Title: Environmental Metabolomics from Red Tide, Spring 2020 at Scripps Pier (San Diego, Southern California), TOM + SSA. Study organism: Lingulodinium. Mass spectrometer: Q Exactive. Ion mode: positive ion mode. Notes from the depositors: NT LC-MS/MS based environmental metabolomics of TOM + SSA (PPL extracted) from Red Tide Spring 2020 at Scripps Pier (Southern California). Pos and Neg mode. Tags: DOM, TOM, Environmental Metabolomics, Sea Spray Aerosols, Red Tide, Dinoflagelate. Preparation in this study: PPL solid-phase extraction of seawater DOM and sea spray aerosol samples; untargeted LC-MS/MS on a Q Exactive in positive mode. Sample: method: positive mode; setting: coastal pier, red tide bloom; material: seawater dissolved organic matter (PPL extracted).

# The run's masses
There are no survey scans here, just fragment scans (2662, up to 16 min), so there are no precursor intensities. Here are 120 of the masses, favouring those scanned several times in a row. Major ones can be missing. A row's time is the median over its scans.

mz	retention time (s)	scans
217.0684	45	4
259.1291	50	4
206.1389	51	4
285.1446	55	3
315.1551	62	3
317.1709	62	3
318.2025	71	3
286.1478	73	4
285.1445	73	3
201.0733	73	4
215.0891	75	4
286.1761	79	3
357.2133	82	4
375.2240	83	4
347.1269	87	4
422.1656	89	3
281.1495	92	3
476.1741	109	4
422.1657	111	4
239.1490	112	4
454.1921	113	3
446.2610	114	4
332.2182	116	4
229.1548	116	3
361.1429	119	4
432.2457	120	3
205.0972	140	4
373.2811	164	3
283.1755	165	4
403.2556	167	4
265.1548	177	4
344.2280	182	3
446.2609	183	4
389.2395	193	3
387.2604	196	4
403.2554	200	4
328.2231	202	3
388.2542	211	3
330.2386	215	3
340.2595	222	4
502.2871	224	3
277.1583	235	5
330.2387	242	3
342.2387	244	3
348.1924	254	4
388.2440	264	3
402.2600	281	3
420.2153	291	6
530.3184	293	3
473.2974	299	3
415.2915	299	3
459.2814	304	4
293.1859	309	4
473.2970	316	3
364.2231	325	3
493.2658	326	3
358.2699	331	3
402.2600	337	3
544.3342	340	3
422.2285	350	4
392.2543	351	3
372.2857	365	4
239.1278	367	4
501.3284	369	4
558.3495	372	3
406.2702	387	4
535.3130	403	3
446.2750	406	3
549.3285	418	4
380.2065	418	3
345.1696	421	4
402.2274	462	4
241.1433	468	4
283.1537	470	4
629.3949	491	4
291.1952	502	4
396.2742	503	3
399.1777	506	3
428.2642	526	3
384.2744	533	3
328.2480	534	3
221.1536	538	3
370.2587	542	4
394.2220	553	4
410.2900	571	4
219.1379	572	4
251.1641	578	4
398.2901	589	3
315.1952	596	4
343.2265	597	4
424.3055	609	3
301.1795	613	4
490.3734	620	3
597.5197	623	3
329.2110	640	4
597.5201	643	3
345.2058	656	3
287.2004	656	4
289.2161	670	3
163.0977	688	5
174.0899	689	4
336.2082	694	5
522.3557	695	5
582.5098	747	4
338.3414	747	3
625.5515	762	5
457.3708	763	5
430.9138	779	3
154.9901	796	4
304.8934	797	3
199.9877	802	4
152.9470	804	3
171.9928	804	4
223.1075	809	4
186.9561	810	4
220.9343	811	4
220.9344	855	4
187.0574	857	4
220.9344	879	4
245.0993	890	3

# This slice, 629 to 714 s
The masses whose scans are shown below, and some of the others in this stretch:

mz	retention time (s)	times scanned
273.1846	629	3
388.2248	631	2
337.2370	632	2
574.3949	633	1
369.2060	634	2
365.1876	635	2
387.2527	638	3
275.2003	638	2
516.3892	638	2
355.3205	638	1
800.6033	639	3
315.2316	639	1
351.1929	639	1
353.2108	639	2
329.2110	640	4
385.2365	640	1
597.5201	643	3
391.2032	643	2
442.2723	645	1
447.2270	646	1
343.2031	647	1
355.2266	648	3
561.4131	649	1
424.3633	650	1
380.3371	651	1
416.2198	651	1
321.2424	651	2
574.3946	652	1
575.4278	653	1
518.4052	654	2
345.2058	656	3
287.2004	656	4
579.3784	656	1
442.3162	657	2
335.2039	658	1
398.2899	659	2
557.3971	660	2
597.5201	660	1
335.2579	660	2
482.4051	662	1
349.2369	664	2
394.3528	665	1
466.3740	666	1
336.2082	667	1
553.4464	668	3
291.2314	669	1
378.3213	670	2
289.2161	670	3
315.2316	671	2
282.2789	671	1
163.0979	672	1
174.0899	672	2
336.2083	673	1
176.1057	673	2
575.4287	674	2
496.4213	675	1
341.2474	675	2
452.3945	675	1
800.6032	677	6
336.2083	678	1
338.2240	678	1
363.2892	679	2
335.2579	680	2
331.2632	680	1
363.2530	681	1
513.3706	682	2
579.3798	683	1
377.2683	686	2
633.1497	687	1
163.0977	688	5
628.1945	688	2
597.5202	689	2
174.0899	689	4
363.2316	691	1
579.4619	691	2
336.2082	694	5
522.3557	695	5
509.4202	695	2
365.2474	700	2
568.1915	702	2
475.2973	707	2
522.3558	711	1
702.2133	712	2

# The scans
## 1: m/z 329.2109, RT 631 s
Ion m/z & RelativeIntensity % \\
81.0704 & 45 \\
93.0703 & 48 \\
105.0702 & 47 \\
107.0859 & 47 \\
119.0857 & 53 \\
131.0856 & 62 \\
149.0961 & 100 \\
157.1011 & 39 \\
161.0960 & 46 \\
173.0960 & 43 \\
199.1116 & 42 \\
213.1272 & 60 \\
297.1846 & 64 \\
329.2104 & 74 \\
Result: Composition C21H29O3+; not identified further.
Fragment ions: 81.0704 C6H9+ | 93.0703 C7H9+ | 105.0702 C8H9+ | 107.0859 C8H11+ | 119.0857 C9H11+ | 131.0856 C10H11+ | 149.0961 C10H13O+ | 157.1011 C12H13+ | 161.0960 C11H13O+ | 173.0960 C12H13O+ | 199.1116 C14H15O+ | 213.1272 C15H17O+ | 297.1846 C20H25O2+ | 329.2104 C21H29O3+ (precursor)

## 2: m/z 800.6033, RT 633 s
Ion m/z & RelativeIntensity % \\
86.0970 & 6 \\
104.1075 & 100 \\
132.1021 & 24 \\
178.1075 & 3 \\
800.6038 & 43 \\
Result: Best ion formula, uncertain: C48H82NO8+.
Fragment ions: 86.0970 C5H12N+ | 104.1075 C5H14NO+ | 132.1021 C6H14NO2+ | 800.6038 C48H82NO8+ (precursor)

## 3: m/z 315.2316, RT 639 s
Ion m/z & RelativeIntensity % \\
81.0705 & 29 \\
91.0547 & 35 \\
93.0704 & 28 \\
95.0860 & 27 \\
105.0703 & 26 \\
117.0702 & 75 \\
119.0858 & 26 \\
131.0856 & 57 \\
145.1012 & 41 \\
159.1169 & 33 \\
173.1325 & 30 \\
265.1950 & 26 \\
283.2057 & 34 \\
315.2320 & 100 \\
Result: Tentatively the lipid FA 20:5;O methyl ester (C21H32O3, [M+H-H2O]+).
Fragment ions: 81.0705 C6H9+ | 91.0547 C7H7+ | 93.0704 C7H9+ | 95.0860 C7H11+ | 105.0703 C8H9+ | 117.0702 C9H9+ | 119.0858 C9H11+ | 131.0856 C10H11+ | 145.1012 C11H13+ | 159.1169 C12H15+ | 173.1325 C13H17+ | 265.1950 C20H25+ | 283.2057 C20H27O+ | 315.2320 C21H31O2+ (precursor)

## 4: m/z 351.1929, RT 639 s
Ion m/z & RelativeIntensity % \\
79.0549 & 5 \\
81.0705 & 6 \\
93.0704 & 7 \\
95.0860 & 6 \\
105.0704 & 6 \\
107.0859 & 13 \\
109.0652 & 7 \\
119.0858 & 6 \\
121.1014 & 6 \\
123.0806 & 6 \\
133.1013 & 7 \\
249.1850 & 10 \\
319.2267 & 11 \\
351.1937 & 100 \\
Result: Best ion formula, uncertain: C21H28NaO3+.
Chance of each structure for C21H28O3 [M+Na]+: Segesterone, C=C1CC2C3CCC4=CC(=O)CCC4C3CCC2(C)C1(O)C(C)=O 10% | 11-Ketoprogesterone, CC(=O)C1CCC2C3CCC4=CC(=O)CCC4(C)C3C(=O)CC12C 4% | something else 86%
Fragment ions: 79.0549 C6H7+ | 81.0705 C6H9+ | 93.0704 C7H9+ | 95.0860 C7H11+ | 105.0704 C8H9+ | 107.0859 C8H11+ | 109.0652 C7H9O+ | 119.0858 C9H11+ | 121.1014 C9H13+ | 123.0806 C8H11O+ | 133.1013 C10H13+ | 249.1850 C16H25O2+ | 351.1937 C21H28NaO3+ (precursor)

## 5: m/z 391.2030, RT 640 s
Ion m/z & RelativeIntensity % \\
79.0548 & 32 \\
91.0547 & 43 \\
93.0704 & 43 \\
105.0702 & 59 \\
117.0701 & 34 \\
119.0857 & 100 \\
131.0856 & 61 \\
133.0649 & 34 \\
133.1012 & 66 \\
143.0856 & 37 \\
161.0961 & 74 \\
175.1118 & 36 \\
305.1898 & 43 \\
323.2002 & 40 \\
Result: Candidate ion formulas, none certain: C22H32O4P+, score 0.88; C24H27N2O3+, score 0.09. If C22H32O4P+: assigned ions: 305.1898 C22H25O+, 175.1118 C12H15O+, 161.0961 C11H13O+, 143.0856 C11H11+, 133.1012 C10H13+, 133.0649 C9H9O+, 131.0856 C10H11+, 119.0857 C9H11+, 117.0701 C9H9+, 105.0702 C8H9+, 93.0704 C7H9+, 91.0547 C7H7+, 79.0548 C6H7+.

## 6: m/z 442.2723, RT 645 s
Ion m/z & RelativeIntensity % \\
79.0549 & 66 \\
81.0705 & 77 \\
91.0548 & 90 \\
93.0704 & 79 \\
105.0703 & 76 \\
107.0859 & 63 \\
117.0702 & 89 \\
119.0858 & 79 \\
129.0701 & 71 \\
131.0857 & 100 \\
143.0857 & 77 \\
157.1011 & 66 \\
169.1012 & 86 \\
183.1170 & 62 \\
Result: Low-mass fragments fit 169.1012 C13H13+, 157.1011 C12H13+, 143.0857 C11H11+, 131.0857 C10H11+, 129.0701 C10H9+, 119.0858 C9H11+, 117.0702 C9H9+, 107.0859 C8H11+, 105.0703 C8H9+, 93.0704 C7H9+, 91.0548 C7H7+, 81.0705 C6H9+, 79.0549 C6H7+. Commonly read as 91.0548 (benzyl or tropylium), though other structures fit. Candidate ion formulas, none certain: C23H41NO5P+, score 0.38; C30H36NO2+, score 0.17.

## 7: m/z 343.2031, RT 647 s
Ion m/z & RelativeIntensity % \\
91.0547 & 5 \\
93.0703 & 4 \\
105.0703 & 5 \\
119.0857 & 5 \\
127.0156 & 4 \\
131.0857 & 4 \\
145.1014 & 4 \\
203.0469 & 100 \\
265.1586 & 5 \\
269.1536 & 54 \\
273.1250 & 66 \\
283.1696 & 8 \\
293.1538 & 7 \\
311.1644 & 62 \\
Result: Low-mass fragments fit 105.0703 C8H9+, 91.0547 C7H7+.

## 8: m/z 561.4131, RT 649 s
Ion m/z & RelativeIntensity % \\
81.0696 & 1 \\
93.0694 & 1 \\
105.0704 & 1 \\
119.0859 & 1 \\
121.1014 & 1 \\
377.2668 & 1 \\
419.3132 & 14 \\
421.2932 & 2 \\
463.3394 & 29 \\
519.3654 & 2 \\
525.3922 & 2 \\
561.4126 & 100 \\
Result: Best ion formula, uncertain: C32H58NaO6+.
Fragment ions: 377.2668 C21H38NaO4+ | 419.3132 C24H44NaO4+ | 421.2932 C23H42NaO5+ | 463.3394 C26H48NaO5+ | 519.3654 C29H52NaO6+ | 561.4126 C32H58NaO6+ (precursor)

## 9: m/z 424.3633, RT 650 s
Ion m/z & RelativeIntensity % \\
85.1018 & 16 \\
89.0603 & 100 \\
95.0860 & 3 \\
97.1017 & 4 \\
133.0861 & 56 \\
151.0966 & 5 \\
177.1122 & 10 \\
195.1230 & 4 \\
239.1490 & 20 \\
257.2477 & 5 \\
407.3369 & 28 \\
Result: Likely Laureth-5, CCCCCCCCCCCCOCCOCCOCCOCCOCCO or a close isomer (C22H46O6, [M+NH4]+). Likely class: Organooxygen compounds.
Fragment ions: 85.1018 C6H13+ | 97.1017 C7H13+ | 151.0966 C6H15O4+ | 239.1490 C10H23O6+ | 407.3369 C22H47O6+

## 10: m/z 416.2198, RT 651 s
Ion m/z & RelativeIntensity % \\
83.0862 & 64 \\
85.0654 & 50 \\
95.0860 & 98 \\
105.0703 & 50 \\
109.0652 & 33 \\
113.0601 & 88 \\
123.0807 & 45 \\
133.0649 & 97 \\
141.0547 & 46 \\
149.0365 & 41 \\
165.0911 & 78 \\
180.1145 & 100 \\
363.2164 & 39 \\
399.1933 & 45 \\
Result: Losses from the precursor: NH3 to 399.1933. Candidate ion formulas, none certain: C20H35NO6P+, score 0.80. If C20H35NO6P+: fragments: 399.1933 C20H32O6P+, 165.0911 C10H13O2+, 149.0365 C5H10O3P+, 141.0547 C7H9O3+, 133.0649 C9H9O+, 123.0807 C8H11O+, 113.0601 C6H9O2+, 109.0652 C7H9O+, 105.0703 C8H9+, 95.0860 C7H11+, 85.0654 C5H9O+, 83.0862 C6H11+.

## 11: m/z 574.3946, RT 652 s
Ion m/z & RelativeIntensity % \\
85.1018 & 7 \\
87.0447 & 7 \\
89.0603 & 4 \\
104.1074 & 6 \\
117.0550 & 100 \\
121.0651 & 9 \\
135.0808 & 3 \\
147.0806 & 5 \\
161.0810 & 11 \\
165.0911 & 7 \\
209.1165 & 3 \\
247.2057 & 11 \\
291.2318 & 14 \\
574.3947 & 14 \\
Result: Tentatively CCCCCCCCCc1ccc(OCCOCCOCCOCCOCCOCCOCC(=O)OC)cc1 or a related isomer (C30H52O9, [M+NH4]+). Likely class: Phenol ethers.
Chance of each structure for C30H52O9 [M+NH4]+: CCCCCCCCCc1ccc(OCCOCCOCCOCCOCCOCCOCC(=O)OC)cc1 41% | CCCCCCCCCc1ccc(OCCOCCOCCOCCOCCOCCOCCC(=O)O)cc1 19% | something else 40%
Fragment ions: 85.1018 C6H13+ | 87.0447 C4H7O2+ | 89.0603 C4H9O2+ | 117.0550 C5H9O3+ | 121.0651 C8H9O+ | 147.0806 C10H11O+ | 161.0810 C7H13O4+ | 165.0911 C10H13O2+ | 247.2057 C17H27O+ | 291.2318 C19H31O2+ | 574.3947 C30H56NO9+ (precursor)

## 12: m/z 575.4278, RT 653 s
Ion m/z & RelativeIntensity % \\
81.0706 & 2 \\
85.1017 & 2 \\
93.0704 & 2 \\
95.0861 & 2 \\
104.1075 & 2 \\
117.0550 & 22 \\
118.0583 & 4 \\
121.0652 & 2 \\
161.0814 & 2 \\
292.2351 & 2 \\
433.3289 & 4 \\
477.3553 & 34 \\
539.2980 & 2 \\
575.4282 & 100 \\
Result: Low-mass fragments fit 161.0814 C7H13O4+, 121.0652 C8H9O+, 117.0550 C5H9O3+, 104.1075 C5H14NO+, 95.0861 C7H11+, 93.0704 C7H9+, 85.1017 C6H13+.

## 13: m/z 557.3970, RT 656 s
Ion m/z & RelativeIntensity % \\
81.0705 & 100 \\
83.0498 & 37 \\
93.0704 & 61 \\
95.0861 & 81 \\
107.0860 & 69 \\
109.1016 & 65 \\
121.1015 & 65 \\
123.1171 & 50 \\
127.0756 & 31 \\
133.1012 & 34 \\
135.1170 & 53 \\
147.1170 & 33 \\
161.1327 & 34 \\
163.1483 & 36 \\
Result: Low-mass fragments fit 163.1483 C12H19+, 161.1327 C12H17+, 147.1170 C11H15+, 135.1170 C10H15+, 133.1012 C10H13+, 127.0756 C7H11O2+, 123.1171 C9H15+, 121.1015 C9H13+, 109.1016 C8H13+, 107.0860 C8H11+, 95.0861 C7H11+, 93.0704 C7H9+, 83.0498 C5H7O+, 81.0705 C6H9+. Candidate ion formulas, none certain: C31H58O6P+, score 0.43; C38H53O3+, score 0.18.

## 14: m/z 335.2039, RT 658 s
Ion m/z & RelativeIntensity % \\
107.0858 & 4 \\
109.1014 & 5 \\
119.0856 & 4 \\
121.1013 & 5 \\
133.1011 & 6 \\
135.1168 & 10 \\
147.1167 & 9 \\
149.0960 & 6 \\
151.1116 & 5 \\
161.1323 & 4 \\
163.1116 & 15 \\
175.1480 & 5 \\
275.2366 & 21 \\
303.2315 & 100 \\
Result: Low-mass fragments fit 163.1116 C11H15O+, 151.1116 C10H15O+, 149.0960 C10H13O+, 147.1167 C11H15+, 135.1168 C10H15+, 133.1011 C10H13+. Candidate ion formulas, none certain: C20H31O2S+, score 0.48.

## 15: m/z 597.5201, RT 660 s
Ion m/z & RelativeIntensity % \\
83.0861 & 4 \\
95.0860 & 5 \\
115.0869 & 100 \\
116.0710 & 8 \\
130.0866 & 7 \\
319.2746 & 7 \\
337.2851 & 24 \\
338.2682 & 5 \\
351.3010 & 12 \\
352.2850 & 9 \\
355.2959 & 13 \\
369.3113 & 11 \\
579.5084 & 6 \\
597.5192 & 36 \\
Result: Likely formula C35H68N2O5 ([M+H]+, ion C35H69N2O5+). Likely class: Carboxylic acids and derivatives.
Chance of each structure for C35H68N2O5 [M+H]+: CCCCCCCCCCCCC(CC(=O)NC(CCCN)C(=O)O)OC(=O)CCCCCCCCCCCC(C)C (in silico) 10% | CC(C)CCCCCCCCCCCC(=O)OC(CCCCCCCCCC(C)C)CC(=O)NC(CCCN)C(=O)O (in silico) 5% | CCCCCCCCCCCCCCC(=O)OC(CCCCCCC)CCCCCCC(=O)NC(CCCN)C(=O)O 3% | 5-amino-2-(9-undecanoyloxynonadecanoylamino)pentanoic acid, CCCCCCCCCCC(=O)OC(CCCCCCCCCC)CCCCCCCC(=O)NC(CCCN)C(=O)O 3% | something else 79%
Fragment ions: 95.0860 C7H11+ | 115.0869 C5H11N2O+ | 116.0710 C5H10NO2+ | 130.0866 C6H12NO2+ | 319.2746 C20H35N2O+ | 337.2851 C20H37N2O2+ | 338.2682 C20H36NO3+ | 351.3010 C21H39N2O2+ | 352.2850 C21H38NO3+ | 355.2959 C20H39N2O3+ | 369.3113 C21H41N2O3+ | 579.5084 C35H67N2O4+ | 597.5192 C35H69N2O5+ (precursor)

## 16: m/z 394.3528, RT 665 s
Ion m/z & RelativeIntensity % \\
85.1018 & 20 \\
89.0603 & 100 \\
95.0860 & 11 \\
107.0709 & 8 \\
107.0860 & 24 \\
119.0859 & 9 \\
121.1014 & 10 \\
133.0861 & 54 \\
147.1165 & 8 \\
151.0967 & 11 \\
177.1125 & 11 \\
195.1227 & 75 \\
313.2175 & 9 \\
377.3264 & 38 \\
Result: Best ion formula, uncertain: C21H48NO5+. This ion alone may not settle the call.
Fragment ions: 85.1018 C6H13+ | 95.0860 C7H11+ | 107.0709 C4H11O3+ | 107.0860 C8H11+ | 119.0859 C9H11+ | 121.1014 C9H13+ | 147.1165 C11H15+ | 151.0967 C6H15O4+ | 195.1227 C8H19O5+ | 377.3264 C21H45O5+

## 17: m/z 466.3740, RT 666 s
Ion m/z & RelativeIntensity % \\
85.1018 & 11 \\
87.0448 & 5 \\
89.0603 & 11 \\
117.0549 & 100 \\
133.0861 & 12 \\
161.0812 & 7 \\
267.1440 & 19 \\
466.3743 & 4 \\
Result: Tentatively CCCCCCCCCCCCCOCCOCCOCCOCCOCC(=O)OC or a related isomer (C24H48O7, [M+NH4]+). Likely class: Carboxylic acids and derivatives.
Fragment ions: 85.1018 C6H13+ | 87.0448 C4H7O2+ | 117.0549 C5H9O3+ | 161.0812 C7H13O4+ | 267.1440 C11H23O7+ | 466.3743 C24H52NO7+ (precursor)

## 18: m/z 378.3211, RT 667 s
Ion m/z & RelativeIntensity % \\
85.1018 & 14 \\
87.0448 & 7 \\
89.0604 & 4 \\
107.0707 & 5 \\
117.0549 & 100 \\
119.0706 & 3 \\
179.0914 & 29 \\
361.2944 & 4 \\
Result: Tentatively methyl 2-[2-(2-tridecoxyethoxy)ethoxy]acetate, CCCCCCCCCCCCCOCCOCCOCC(=O)OC or a related isomer (C20H40O5, [M+NH4]+).
Fragment ions: 85.1018 C6H13+ | 87.0448 C4H7O2+ | 107.0707 C4H11O3+ | 117.0549 C5H9O3+ | 179.0914 C7H15O5+ | 361.2944 C20H41O5+

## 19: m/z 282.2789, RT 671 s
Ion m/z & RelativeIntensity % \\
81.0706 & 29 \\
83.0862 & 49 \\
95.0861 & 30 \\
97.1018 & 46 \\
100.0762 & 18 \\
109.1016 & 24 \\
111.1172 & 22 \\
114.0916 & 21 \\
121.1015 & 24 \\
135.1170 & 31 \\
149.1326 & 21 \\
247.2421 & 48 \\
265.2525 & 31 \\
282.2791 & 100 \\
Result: Tentatively the lipid FA 18:1 amide (C18H35NO, [M+H]+).
Fragment ions: 81.0706 C6H9+ | 83.0862 C6H11+ | 95.0861 C7H11+ | 97.1018 C7H13+ | 100.0762 C5H10NO+ | 109.1016 C8H13+ | 111.1172 C8H15+ | 114.0916 C6H12NO+ | 121.1015 C9H13+ | 135.1170 C10H15+ | 149.1326 C11H17+ | 247.2421 C18H31+ | 265.2525 C18H33O+ | 282.2791 C18H36NO+ (precursor)

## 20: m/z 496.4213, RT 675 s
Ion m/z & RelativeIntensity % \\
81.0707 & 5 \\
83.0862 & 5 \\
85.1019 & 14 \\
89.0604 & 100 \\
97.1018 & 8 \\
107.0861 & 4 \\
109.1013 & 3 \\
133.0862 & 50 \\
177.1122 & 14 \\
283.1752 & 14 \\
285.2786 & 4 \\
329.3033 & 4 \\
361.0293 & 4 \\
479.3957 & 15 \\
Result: Tentatively 3,6,9,12,15,18-Hexaoxadotriacontan-1-ol, CCCCCCCCCCCCCCOCCOCCOCCOCCOCCOCCO or a related isomer (C26H54O7, [M+NH4]+). Likely class: Organooxygen compounds.
Fragment ions: 81.0707 C6H9+ | 83.0862 C6H11+ | 85.1019 C6H13+ | 97.1018 C7H13+ | 283.1752 C12H27O7+ | 479.3957 C26H55O7+

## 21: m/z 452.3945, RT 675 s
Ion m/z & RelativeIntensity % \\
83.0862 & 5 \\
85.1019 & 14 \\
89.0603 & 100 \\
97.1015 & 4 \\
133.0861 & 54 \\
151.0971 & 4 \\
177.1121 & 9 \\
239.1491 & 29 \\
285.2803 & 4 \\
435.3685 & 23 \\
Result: Likely CCCCCCCCCCCCCCOCCOCCOCCOCCOCCO or a close isomer (C24H50O6, [M+NH4]+). Likely class: Organooxygen compounds.
Fragment ions: 83.0862 C6H11+ | 85.1019 C6H13+ | 97.1015 C7H13+ | 151.0971 C6H15O4+ | 239.1491 C10H23O6+ | 435.3685 C24H51O6+

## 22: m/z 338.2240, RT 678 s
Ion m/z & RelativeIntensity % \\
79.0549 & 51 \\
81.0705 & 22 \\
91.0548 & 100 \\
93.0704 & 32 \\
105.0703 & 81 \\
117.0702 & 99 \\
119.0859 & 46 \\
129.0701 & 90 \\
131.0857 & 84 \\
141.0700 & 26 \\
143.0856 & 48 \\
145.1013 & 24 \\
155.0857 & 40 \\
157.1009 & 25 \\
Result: Low-mass fragments fit 157.1009 C12H13+, 155.0857 C12H11+, 145.1013 C11H13+, 143.0856 C11H11+, 141.0700 C11H9+, 131.0857 C10H11+, 129.0701 C10H9+, 119.0859 C9H11+, 117.0702 C9H9+, 105.0703 C8H9+, 93.0704 C7H9+, 91.0548 C7H7+, 81.0705 C6H9+, 79.0549 C6H7+. Commonly read as 91.0548 (benzyl or tropylium), though other structures fit. Candidate ion formulas, none certain: C19H33NO2P+, score 0.78. If right, neutral C19H32NO2P, [M+H]+.

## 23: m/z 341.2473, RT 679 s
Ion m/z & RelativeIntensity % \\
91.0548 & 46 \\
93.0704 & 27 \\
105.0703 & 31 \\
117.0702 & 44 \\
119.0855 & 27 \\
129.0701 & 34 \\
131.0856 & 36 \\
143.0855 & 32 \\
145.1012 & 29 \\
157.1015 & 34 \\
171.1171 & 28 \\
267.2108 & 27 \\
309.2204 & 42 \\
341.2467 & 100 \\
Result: Tentatively the lipid FA 22:6;O methyl ester (C23H34O3, [M+H-H2O]+).
Fragment ions: 91.0548 C7H7+ | 93.0704 C7H9+ | 105.0703 C8H9+ | 117.0702 C9H9+ | 119.0855 C9H11+ | 129.0701 C10H9+ | 131.0856 C10H11+ | 143.0855 C11H11+ | 145.1012 C11H13+ | 157.1015 C12H13+ | 171.1171 C13H15+ | 267.2108 C20H27+ | 341.2467 C23H33O2+ (precursor)

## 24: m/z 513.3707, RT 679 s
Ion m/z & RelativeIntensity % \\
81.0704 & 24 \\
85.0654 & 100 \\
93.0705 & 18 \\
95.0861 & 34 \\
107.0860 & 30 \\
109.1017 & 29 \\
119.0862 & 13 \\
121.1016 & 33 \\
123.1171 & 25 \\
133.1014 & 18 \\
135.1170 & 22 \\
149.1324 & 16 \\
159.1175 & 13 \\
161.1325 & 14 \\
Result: Low-mass fragments fit 161.1325 C12H17+, 159.1175 C12H15+, 149.1324 C11H17+, 135.1170 C10H15+, 133.1014 C10H13+, 123.1171 C9H15+, 121.1016 C9H13+, 119.0862 C9H11+, 109.1017 C8H13+, 107.0860 C8H11+, 95.0861 C7H11+, 93.0705 C7H9+, 85.0654 C5H9O+, 81.0704 C6H9+.

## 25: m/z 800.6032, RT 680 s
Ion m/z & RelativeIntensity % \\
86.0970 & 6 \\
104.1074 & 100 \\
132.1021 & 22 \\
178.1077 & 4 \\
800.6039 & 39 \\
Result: Best ion formula, uncertain: C48H82NO8+.
Fragment ions: 86.0970 C5H12N+ | 104.1074 C5H14NO+ | 132.1021 C6H14NO2+ | 800.6039 C48H82NO8+ (precursor)

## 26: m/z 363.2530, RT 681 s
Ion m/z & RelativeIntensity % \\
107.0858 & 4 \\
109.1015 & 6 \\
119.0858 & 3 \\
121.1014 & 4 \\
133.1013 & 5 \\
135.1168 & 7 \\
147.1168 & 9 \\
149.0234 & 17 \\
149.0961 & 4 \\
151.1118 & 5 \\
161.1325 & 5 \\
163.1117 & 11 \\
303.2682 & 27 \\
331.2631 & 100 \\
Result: Composition C22H35O4+; not identified further.

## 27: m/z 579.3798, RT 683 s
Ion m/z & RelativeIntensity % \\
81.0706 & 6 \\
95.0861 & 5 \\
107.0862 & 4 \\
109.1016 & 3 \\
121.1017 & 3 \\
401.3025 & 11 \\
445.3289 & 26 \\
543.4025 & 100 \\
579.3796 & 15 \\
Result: Losses from the precursor: HCl to 543.4025. Low-mass fragments fit 95.0861 C7H11+, 81.0706 C6H9+.

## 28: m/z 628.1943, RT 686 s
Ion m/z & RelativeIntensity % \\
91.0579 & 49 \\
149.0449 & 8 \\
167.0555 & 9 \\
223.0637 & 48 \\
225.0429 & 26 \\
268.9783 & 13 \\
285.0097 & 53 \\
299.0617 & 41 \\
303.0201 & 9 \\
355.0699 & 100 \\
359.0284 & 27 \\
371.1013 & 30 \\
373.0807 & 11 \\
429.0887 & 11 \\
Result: Likely siloxane background ion.

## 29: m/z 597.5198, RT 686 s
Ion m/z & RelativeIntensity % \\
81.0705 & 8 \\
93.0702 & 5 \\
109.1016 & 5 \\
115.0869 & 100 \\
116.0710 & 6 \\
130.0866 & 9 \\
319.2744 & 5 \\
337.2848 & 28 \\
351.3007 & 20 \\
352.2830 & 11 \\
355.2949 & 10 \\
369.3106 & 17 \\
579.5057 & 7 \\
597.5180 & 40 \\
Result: Likely formula C35H68N2O5 ([M+H]+, ion C35H69N2O5+). Likely class: Carboxylic acids and derivatives.
Chance of each structure for C35H68N2O5 [M+H]+: CCCCCCCCCCCCC(CC(=O)NC(CCCN)C(=O)O)OC(=O)CCCCCCCCCCCC(C)C (in silico) 10% | CC(C)CCCCCCCCCCCC(=O)OC(CCCCCCCCCC(C)C)CC(=O)NC(CCCN)C(=O)O (in silico) 5% | CCCCCCCCCCCCCCC(=O)OC(CCCCCCC)CCCCCCC(=O)NC(CCCN)C(=O)O 3% | 5-amino-2-(9-undecanoyloxynonadecanoylamino)pentanoic acid, CCCCCCCCCCC(=O)OC(CCCCCCCCCC)CCCCCCCC(=O)NC(CCCN)C(=O)O 3% | something else 79%
Fragment ions: 81.0705 C6H9+ | 93.0702 C7H9+ | 109.1016 C8H13+ | 115.0869 C5H11N2O+ | 116.0710 C5H10NO2+ | 130.0866 C6H12NO2+ | 319.2744 C20H35N2O+ | 337.2848 C20H37N2O2+ | 351.3007 C21H39N2O2+ | 355.2949 C20H39N2O3+ | 369.3106 C21H41N2O3+ | 597.5180 C35H69N2O5+ (precursor)

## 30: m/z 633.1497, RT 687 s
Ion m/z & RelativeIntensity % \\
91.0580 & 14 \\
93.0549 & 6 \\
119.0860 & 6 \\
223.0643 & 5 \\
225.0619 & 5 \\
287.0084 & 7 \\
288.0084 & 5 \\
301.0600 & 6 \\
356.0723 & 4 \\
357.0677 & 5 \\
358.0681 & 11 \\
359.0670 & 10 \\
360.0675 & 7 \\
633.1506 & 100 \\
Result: Low-mass fragments fit 119.0860 C9H11+, 93.0549 C3H9O3+.

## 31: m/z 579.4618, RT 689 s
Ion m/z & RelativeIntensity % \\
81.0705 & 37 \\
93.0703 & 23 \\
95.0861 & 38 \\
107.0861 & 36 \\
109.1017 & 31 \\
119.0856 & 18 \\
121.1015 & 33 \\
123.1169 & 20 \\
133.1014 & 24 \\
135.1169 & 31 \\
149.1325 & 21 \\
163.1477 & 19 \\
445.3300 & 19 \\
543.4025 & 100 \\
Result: Likely formula C35H62O6 ([M+H]+, ion C35H63O6+).
Fragment ions: 81.0705 C6H9+ | 93.0703 C7H9+ | 95.0861 C7H11+ | 107.0861 C8H11+ | 109.1017 C8H13+ | 119.0856 C9H11+ | 121.1015 C9H13+ | 123.1169 C9H15+ | 133.1014 C10H13+ | 135.1169 C10H15+ | 149.1325 C11H17+ | 163.1477 C12H19+

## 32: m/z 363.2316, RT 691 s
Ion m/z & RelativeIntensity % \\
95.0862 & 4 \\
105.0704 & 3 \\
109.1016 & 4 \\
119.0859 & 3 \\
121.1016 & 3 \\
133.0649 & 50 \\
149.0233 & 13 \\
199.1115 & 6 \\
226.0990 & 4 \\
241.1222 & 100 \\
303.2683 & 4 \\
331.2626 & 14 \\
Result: Candidate ion formulas, none certain: C25H31O2+, score 0.75. If C25H31O2+: peaks explained: 241.1222 C16H17O2+, 199.1115 C14H15O+, 133.0649 C9H9O+, 109.1016 C8H13+.

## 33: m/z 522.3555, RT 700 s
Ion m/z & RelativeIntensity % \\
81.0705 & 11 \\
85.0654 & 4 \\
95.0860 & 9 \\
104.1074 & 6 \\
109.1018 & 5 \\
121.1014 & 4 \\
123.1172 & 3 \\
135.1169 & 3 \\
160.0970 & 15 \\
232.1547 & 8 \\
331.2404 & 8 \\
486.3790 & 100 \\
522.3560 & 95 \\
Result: Losses from the precursor: HCl to 486.3790. Low-mass fragments fit 160.0970 C7H14NO3+, 109.1018 C8H13+, 104.1074 C5H14NO+, 95.0860 C7H11+, 81.0705 C6H9+.

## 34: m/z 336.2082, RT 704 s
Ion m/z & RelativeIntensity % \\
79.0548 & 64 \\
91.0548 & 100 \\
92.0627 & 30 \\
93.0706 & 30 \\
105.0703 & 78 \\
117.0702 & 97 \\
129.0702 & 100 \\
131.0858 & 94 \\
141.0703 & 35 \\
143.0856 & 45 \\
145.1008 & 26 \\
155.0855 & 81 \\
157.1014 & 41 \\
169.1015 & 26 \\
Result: Low-mass fragments fit 169.1015 C13H13+, 157.1014 C12H13+, 155.0855 C12H11+, 145.1008 C11H13+, 143.0856 C11H11+, 141.0703 C11H9+, 131.0858 C10H11+, 129.0702 C10H9+, 117.0702 C9H9+, 105.0703 C8H9+, 93.0706 C7H9+, 91.0548 C7H7+, 79.0548 C6H7+. Commonly read as 91.0548 (benzyl or tropylium), though other structures fit. Candidate ion formulas, none certain: C19H31NO2P+, score 0.73. If right, neutral C19H30NO2P, [M+H]+.

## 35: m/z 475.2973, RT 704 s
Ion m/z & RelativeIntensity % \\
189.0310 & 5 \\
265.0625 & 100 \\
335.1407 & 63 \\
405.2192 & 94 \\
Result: Best ion formula, uncertain: C28H44O4P+. Likely class: Organic phosphoric acids and derivatives.
Fragment ions: 189.0310 C7H10O4P+ | 265.0625 C13H14O4P+ | 335.1407 C18H24O4P+ | 405.2192 C23H34O4P+

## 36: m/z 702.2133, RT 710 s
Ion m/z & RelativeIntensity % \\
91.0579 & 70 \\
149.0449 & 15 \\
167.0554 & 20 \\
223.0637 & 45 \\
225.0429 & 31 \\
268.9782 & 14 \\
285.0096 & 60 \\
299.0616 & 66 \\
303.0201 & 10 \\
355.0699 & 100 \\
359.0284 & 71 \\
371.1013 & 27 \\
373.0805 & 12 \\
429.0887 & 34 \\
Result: Likely siloxane background ion.

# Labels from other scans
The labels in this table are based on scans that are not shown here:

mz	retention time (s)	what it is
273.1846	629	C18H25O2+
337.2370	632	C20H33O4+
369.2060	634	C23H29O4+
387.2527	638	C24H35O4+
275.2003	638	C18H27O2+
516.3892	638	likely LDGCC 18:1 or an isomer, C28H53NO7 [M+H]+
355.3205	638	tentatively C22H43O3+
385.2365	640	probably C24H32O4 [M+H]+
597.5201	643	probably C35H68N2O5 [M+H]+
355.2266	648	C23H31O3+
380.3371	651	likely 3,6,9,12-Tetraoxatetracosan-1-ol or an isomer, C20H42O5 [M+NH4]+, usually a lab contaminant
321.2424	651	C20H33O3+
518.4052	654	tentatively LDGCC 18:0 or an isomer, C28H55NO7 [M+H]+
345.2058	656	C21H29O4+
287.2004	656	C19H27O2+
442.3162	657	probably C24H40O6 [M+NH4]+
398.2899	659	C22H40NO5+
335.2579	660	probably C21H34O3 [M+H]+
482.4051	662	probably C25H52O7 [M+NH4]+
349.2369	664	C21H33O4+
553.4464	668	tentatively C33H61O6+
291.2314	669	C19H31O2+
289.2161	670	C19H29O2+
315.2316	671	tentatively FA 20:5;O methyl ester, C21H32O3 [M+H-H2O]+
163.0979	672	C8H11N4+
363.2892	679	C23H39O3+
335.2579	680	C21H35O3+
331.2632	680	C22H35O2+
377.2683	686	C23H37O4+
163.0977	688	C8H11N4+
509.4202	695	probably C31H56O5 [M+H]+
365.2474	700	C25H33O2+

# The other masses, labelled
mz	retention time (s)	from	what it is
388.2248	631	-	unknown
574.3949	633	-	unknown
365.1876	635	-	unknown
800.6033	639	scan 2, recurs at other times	tentatively C48H82NO8+ (perhaps background, or a peak's tail)
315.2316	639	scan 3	tentatively FA 20:5;O methyl ester, C21H32O3 [M+H-H2O]+
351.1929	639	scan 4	tentatively C21H28NaO3+
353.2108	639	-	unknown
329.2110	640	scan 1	C21H29O3+
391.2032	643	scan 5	unknown
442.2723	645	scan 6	unknown
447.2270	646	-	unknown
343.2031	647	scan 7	unknown
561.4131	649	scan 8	tentatively C32H58NaO6+
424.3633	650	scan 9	likely Laureth-5 or an isomer, C22H46O6 [M+NH4]+, usually a lab contaminant
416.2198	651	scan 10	unknown
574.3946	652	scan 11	tentatively CCCCCCCCCc1ccc(OCCOCCOCCOCCOCCOCCOCC(=O)OC)cc1 or an isomer, C30H52O9 [M+NH4]+, usually a lab contaminant
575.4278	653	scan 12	unknown
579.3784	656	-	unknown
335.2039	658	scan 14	unknown
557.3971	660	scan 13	unknown
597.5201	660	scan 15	probably C35H68N2O5 [M+H]+
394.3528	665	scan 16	tentatively C21H48NO5+
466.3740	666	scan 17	tentatively CCCCCCCCCCCCCOCCOCCOCCOCCOCC(=O)OC or an isomer, C24H48O7 [M+NH4]+, usually a lab contaminant
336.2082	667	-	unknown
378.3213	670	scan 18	tentatively methyl 2-[2-(2-tridecoxyethoxy)ethoxy]acetate or an isomer, C20H40O5 [M+NH4]+, usually a lab contaminant
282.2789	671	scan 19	tentatively FA 18:1 amide, C18H35NO [M+H]+, usually a lab contaminant
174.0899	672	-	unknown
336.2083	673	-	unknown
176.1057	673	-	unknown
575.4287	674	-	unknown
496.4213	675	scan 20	tentatively 3,6,9,12,15,18-Hexaoxadotriacontan-1-ol or an isomer, C26H54O7 [M+NH4]+, usually a lab contaminant
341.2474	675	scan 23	tentatively FA 22:6;O methyl ester, C23H34O3 [M+H-H2O]+
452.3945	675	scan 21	likely CCCCCCCCCCCCCCOCCOCCOCCOCCOCCO or an isomer, C24H50O6 [M+NH4]+, usually a lab contaminant
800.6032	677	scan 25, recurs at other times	tentatively C48H82NO8+ (perhaps background, or a peak's tail)
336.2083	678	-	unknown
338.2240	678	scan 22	unknown
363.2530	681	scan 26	probably C22H35O4+
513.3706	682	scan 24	unknown
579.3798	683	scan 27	unknown
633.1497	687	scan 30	unknown
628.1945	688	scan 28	probably a siloxane background ion
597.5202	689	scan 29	probably C35H68N2O5 [M+H]+
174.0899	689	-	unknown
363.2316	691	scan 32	unknown
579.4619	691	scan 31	probably C35H62O6 [M+H]+
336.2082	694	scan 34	unknown
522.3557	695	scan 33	unknown
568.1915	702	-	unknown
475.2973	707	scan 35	tentatively C28H44O4P+
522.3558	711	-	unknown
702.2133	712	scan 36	probably a siloxane background ion